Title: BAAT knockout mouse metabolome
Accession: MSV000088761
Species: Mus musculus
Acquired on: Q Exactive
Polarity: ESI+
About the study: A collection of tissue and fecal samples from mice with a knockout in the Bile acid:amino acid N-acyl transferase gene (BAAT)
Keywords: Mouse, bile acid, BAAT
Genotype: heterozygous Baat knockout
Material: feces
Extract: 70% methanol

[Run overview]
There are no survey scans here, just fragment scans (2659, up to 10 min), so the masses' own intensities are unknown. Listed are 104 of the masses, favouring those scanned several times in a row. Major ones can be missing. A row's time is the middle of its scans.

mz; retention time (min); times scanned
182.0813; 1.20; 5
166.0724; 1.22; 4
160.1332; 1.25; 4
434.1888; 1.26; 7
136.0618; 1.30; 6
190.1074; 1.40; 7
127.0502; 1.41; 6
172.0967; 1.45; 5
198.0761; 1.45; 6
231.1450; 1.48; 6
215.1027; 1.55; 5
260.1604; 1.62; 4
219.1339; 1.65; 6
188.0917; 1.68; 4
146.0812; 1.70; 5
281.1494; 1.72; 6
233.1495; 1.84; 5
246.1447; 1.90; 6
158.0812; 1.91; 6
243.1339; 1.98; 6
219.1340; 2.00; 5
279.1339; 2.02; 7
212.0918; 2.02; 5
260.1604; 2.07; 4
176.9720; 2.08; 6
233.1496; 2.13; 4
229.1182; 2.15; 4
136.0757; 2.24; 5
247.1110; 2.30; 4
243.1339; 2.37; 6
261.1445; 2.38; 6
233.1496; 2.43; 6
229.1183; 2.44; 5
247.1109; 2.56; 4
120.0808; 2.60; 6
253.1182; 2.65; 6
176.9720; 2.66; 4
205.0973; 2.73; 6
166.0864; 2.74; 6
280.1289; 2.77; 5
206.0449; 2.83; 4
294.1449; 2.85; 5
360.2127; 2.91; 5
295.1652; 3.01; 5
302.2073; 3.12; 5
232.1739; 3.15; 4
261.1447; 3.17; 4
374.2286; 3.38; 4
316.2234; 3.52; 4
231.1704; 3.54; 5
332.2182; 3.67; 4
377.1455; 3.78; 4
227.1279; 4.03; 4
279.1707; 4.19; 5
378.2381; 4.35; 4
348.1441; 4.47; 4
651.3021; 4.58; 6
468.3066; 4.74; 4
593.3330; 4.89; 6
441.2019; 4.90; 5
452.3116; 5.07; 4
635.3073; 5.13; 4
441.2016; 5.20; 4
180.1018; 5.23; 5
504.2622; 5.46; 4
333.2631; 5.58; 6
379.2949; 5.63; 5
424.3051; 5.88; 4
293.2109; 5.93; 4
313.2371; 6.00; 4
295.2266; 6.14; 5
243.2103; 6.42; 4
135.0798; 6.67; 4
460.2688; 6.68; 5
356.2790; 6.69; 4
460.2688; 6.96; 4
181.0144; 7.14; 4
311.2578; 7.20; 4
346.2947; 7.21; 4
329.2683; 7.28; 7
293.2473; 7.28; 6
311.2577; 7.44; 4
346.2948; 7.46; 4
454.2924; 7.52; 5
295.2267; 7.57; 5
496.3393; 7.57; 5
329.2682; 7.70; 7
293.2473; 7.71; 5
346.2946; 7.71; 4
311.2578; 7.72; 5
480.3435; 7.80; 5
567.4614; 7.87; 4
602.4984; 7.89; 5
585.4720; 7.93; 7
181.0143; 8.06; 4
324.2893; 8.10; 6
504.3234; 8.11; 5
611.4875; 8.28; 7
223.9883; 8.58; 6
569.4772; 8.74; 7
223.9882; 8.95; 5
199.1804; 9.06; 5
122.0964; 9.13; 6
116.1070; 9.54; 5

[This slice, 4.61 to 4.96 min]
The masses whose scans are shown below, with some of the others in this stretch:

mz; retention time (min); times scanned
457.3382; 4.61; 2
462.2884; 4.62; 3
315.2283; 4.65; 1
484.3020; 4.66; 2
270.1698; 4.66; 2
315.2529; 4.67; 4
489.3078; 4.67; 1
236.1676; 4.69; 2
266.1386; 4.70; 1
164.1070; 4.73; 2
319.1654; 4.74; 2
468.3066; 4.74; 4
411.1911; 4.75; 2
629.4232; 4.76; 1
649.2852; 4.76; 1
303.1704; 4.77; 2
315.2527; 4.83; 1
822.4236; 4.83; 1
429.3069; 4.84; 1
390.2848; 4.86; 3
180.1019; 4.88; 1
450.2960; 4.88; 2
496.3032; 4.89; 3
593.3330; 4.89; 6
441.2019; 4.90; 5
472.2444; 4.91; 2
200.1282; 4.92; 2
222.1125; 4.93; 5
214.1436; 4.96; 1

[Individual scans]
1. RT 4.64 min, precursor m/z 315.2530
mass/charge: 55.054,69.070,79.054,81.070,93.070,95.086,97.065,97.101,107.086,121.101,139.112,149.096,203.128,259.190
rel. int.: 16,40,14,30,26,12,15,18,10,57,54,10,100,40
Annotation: [M+H]+, C18H34O4, CCCCOC(=O)CCCCCCCCC(=O)OCCCC, Dibutyl sebacate [level 2].
Annotated peaks: m/z 259.190 C14H27O4+ (*OC(=O)CCCCCCCCC(=O)OCCCC); m/z 203.128 C10H19O4+; m/z 149.096 C10H13O+; m/z 139.112 C9H15O+; m/z 121.101 C9H13+; m/z 107.086 C8H11+; m/z 97.101 C7H13+; m/z 97.065 C6H9O+; m/z 95.086 C7H11+; m/z 93.070 C7H9+; m/z 81.070 C6H9+; m/z 79.054 C6H7+; m/z 69.070 C5H9+; m/z 55.054 C4H7+

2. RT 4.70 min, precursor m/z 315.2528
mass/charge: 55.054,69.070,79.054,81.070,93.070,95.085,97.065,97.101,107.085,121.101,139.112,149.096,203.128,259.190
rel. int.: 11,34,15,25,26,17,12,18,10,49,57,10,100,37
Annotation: Dibutyl sebacate, C18H34O4, [M+H]+, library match (level 2). SMILES C(C)CCOC(=O)CCCCCCCCC(=O)OCCCC.
Annotated peaks: m/z 259.190 C14H27O4+ (*OC(=O)CCCCCCCCC(=O)OCCCC); m/z 203.128 C10H19O4+; m/z 149.096 C10H13O+; m/z 139.112 C9H15O+; m/z 121.101 C9H13+; m/z 107.085 C8H11+; m/z 97.101 C7H13+; m/z 97.065 C6H9O+; m/z 95.085 C7H11+; m/z 93.070 C7H9+; m/z 81.070 C6H9+; m/z 79.054 C6H7+; m/z 69.070 C5H9+; m/z 55.054 C4H7+

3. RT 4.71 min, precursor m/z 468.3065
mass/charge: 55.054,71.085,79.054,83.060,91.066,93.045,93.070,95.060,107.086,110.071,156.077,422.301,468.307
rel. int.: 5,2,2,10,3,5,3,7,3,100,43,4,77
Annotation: Ion C24H42N3O6+, likely [M+H]+ of C24H41N3O6; structure open. Confidence 0.94.
Annotated peaks: m/z 468.307 C24H42N3O6+ precursor; m/z 422.301 C23H40N3O4+ (loss of CH2O2); m/z 156.077 C6H10N3O2+; m/z 110.071 C5H8N3+; m/z 95.060 C5H7N2+; m/z 93.045 C5H5N2+; m/z 83.060 C4H7N2+; m/z 55.054 C4H7+

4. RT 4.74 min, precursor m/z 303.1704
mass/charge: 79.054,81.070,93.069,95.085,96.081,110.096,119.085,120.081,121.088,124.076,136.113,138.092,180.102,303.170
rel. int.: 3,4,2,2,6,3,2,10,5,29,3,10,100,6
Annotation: The ion is C17H23N2O3+. Confidence 0.99.
Annotated peaks: m/z 303.170 C17H23N2O3+ precursor; m/z 180.102 C10H14NO2+; m/z 138.092 C8H12NO+; m/z 124.076 C7H10NO+; m/z 120.081 C8H10N+; m/z 96.081 C6H10N+; m/z 81.070 C6H9+

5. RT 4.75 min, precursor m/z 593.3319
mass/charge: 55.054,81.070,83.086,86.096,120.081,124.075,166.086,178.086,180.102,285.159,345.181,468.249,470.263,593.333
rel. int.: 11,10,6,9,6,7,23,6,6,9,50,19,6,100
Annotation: Ion C33H45N4O6+, likely [M+H]+ of C33H44N4O6; structure open. Confidence 0.92. Class: Tetrapyrroles and derivatives.
Ranked candidates for C33H44N4O6 [M+H]+: Urobilinogen, CCC1=C(C)C(Cc2[nH]c(Cc3[nH]c(CC4NC(=O)C(C)=C4CC)c(C)c3CCC(=O)O)c(CCC(=O)O)c2C)NC1=O, p=52%; CCC1=C(C)C(Cc2[nH]c(Cc3[nH]c(CC4NC(=O)C(CC)=C4C)c(C)c3CCC(=O)O)c(CCC(=O)O)c2C)NC1=O, p=4%; none of these, p=44%
Annotated peaks: m/z 593.333 C33H45N4O6+ precursor; m/z 470.263 C26H36N3O5+; m/z 468.249 C26H34N3O5+; m/z 345.181 C19H25N2O4+; m/z 285.159 C17H21N2O2+; m/z 180.102 C10H14NO2+; m/z 178.086 C10H12NO2+; m/z 166.086 C9H12NO2+; m/z 124.075 C7H10NO+; m/z 120.081 C8H10N+; m/z 86.096 C5H12N+; m/z 83.086 C6H11+; m/z 81.070 C6H9+; m/z 55.054 C4H7+

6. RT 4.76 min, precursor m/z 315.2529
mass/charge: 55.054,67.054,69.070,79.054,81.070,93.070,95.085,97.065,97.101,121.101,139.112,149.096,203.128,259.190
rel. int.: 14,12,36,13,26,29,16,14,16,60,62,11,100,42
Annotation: Level 2: Dibutyl sebacate | C18H34O4 | [M+H]+ | C(CCCCCC(=O)OCCCC)CCC(=O)OCCCC.
Annotated peaks: m/z 259.190 C14H27O4+ (*OC(=O)CCCCCCCCC(=O)OCCCC); m/z 203.128 C10H19O4+; m/z 149.096 C10H13O+; m/z 139.112 C9H15O+; m/z 121.101 C9H13+; m/z 97.101 C7H13+; m/z 97.065 C6H9O+; m/z 95.085 C7H11+; m/z 93.070 C7H9+; m/z 81.070 C6H9+; m/z 79.054 C6H7+; m/z 69.070 C5H9+; m/z 67.054 C5H7+; m/z 55.054 C4H7+

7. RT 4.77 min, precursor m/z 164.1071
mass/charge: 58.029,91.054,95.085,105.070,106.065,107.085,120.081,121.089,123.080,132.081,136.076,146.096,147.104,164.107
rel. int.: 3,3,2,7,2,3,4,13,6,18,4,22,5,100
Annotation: Ion C10H14NO+, likely [M+H]+ of C10H13NO; structure open. Confidence 0.87. Class: Benzene and substituted derivatives.
Annotated peaks: m/z 164.107 C10H14NO+ precursor; m/z 147.104 C10H13N+•; m/z 146.096 C10H12N+ (loss of H2O); m/z 136.076 C8H10NO+ (loss of C2H4); m/z 132.081 C9H10N+ (loss of CH4O); m/z 123.080 C8H11O+ (loss of C2H3N); m/z 121.089 C8H11N+•; m/z 120.081 C8H10N+ (loss of C2H4O); m/z 107.085 C8H11+ (loss of C2H3NO); m/z 106.065 C7H8N+ (loss of C3H6O); m/z 105.070 C8H9+ (loss of C2H5NO); m/z 95.085 C7H11+ (loss of C3H3NO); m/z 91.054 C7H7+ (loss of C3H7NO); m/z 58.029 C2H4NO+

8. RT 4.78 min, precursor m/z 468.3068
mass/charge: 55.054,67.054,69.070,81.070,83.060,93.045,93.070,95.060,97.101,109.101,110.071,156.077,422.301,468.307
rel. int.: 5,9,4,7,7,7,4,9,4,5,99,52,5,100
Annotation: Ion C24H42N3O6+, likely [M+H]+ of C24H41N3O6; structure open. Confidence 0.92.
Annotated peaks: m/z 468.307 C24H42N3O6+ precursor; m/z 422.301 C23H40N3O4+ (loss of CH2O2); m/z 156.077 C6H10N3O2+; m/z 110.071 C5H8N3+; m/z 109.101 C8H13+; m/z 95.060 C5H7N2+; m/z 93.070 C7H9+; m/z 93.045 C5H5N2+; m/z 83.060 C4H7N2+; m/z 81.070 C6H9+; m/z 67.054 C5H7+; m/z 55.054 C4H7+

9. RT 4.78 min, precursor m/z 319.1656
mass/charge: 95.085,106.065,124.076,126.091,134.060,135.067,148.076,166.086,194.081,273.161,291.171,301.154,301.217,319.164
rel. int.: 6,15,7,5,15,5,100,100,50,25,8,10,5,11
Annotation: Ion C17H23N2O4+, likely [M+H]+ of C17H22N2O4; structure open. Confidence 0.85.
Annotated peaks: m/z 319.164 C17H23N2O4+ precursor; m/z 301.154 C17H21N2O3+ (loss of H2O); m/z 291.171 C16H23N2O3+ (loss of CO); m/z 273.161 C16H21N2O2+ (loss of CH2O2); m/z 194.081 C10H12NO3+; m/z 166.086 C9H12NO2+; m/z 148.076 C9H10NO+; m/z 134.060 C8H8NO+; m/z 126.091 C7H12NO+; m/z 124.076 C7H10NO+; m/z 106.065 C7H8N+; m/z 95.085 C7H11+

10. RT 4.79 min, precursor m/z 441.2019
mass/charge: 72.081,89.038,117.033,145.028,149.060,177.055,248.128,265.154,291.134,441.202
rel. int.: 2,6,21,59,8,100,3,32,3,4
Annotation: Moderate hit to Diferuloyl putrescine, COc1cc(C=CC(=O)NCCCCNC(=O)C=Cc2ccc(O)c(OC)c2)ccc1O; C24H28N2O6 as [M+H]+. The formula is firmer than the structure. Class: Phenols.
Annotated peaks: m/z 441.202 C24H29N2O6+ precursor; m/z 291.134 C15H19N2O4+; m/z 265.154 C14H21N2O3+; m/z 248.128 C14H18NO3+; m/z 177.055 C10H9O3+; m/z 149.060 C9H9O2+; m/z 145.028 C9H5O2+; m/z 117.033 C8H5O+

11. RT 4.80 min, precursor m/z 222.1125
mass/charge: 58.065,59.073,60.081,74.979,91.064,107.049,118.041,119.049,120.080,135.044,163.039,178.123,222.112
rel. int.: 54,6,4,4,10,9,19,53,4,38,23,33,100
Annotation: The ion is C12H16NO3+. Confidence 1.00.
Annotated peaks: m/z 222.112 C12H16NO3+ precursor; m/z 178.123 C11H16NO+ (loss of CO2); m/z 163.039 C9H7O3+ (loss of C3H9N); m/z 135.044 C8H7O2+ (loss of C4H9NO); m/z 120.080 C8H10N+; m/z 119.049 C8H7O+; m/z 118.041 C8H6O+•; m/z 107.049 C7H7O+; m/z 60.081 C3H10N+; m/z 58.065 C3H8N+

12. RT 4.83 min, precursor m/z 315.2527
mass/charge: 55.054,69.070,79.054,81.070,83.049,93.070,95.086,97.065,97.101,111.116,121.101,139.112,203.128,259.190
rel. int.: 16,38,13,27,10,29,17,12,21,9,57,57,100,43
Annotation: Level 2: Dibutyl sebacate | C18H34O4 | [M+H]+ | CCCCOC(=O)CCCCCCCCC(=O)OCCCC. (Lipids and lipid-like molecules > Fatty Acyls).
Annotated peaks: m/z 259.190 C14H27O4+ (*OC(=O)CCCCCCCCC(=O)OCCCC); m/z 203.128 C10H19O4+; m/z 139.112 C9H15O+; m/z 121.101 C9H13+; m/z 111.116 C8H15+; m/z 97.101 C7H13+; m/z 97.065 C6H9O+; m/z 95.086 C7H11+; m/z 93.070 C7H9+; m/z 83.049 C5H7O+; m/z 81.070 C6H9+; m/z 79.054 C6H7+; m/z 69.070 C5H9+; m/z 55.054 C4H7+

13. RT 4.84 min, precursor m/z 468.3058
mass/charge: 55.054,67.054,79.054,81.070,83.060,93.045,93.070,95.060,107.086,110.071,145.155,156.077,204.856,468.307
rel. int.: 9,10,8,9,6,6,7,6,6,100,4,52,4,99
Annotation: Ion C24H42N3O6+, likely [M+H]+ of C24H41N3O6; structure open. Confidence 0.92. Class: Carboxylic acids and derivatives.
Annotated peaks: m/z 468.307 C24H42N3O6+ precursor; m/z 156.077 C6H10N3O2+; m/z 110.071 C5H8N3+; m/z 107.086 C8H11+; m/z 95.060 C5H7N2+; m/z 93.070 C7H9+; m/z 93.045 C5H5N2+; m/z 83.060 C4H7N2+; m/z 81.070 C6H9+; m/z 79.054 C6H7+; m/z 67.054 C5H7+; m/z 55.054 C4H7+

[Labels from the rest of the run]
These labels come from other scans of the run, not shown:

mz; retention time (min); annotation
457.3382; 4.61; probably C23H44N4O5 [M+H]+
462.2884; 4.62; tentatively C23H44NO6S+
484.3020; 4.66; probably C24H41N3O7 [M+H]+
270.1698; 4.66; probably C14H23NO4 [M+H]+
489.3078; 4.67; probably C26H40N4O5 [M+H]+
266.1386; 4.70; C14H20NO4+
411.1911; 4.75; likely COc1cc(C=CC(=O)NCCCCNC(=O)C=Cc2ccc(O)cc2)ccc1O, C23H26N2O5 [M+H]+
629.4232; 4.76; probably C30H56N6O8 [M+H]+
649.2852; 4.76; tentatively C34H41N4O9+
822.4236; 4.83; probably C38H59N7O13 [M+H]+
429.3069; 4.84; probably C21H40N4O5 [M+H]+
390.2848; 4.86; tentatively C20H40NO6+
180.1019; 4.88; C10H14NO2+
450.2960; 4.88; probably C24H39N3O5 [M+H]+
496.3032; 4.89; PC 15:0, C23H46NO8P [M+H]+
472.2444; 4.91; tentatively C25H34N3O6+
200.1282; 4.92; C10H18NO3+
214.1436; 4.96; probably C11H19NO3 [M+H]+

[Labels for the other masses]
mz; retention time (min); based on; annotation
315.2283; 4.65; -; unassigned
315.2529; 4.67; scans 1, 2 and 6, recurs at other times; putatively Dibutyl sebacate, C18H34O4 [M+H]+, usually a lab contaminant (perhaps background, or a peak's tail)
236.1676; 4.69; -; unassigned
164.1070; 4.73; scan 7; probably C10H13NO [M+H]+
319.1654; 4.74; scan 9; probably C17H22N2O4 [M+H]+
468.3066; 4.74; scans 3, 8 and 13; probably C24H41N3O6 [M+H]+
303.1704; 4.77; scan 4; C17H23N2O3+
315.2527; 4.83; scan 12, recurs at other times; putatively Dibutyl sebacate, C18H34O4 [M+H]+, usually a lab contaminant (perhaps background, or a peak's tail)
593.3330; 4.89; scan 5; probably C33H44N4O6 [M+H]+
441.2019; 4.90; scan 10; tentatively Diferuloyl putrescine or an isomer, C24H28N2O6 [M+H]+
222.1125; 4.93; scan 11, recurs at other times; C12H16NO3+ (perhaps background, or a peak's tail)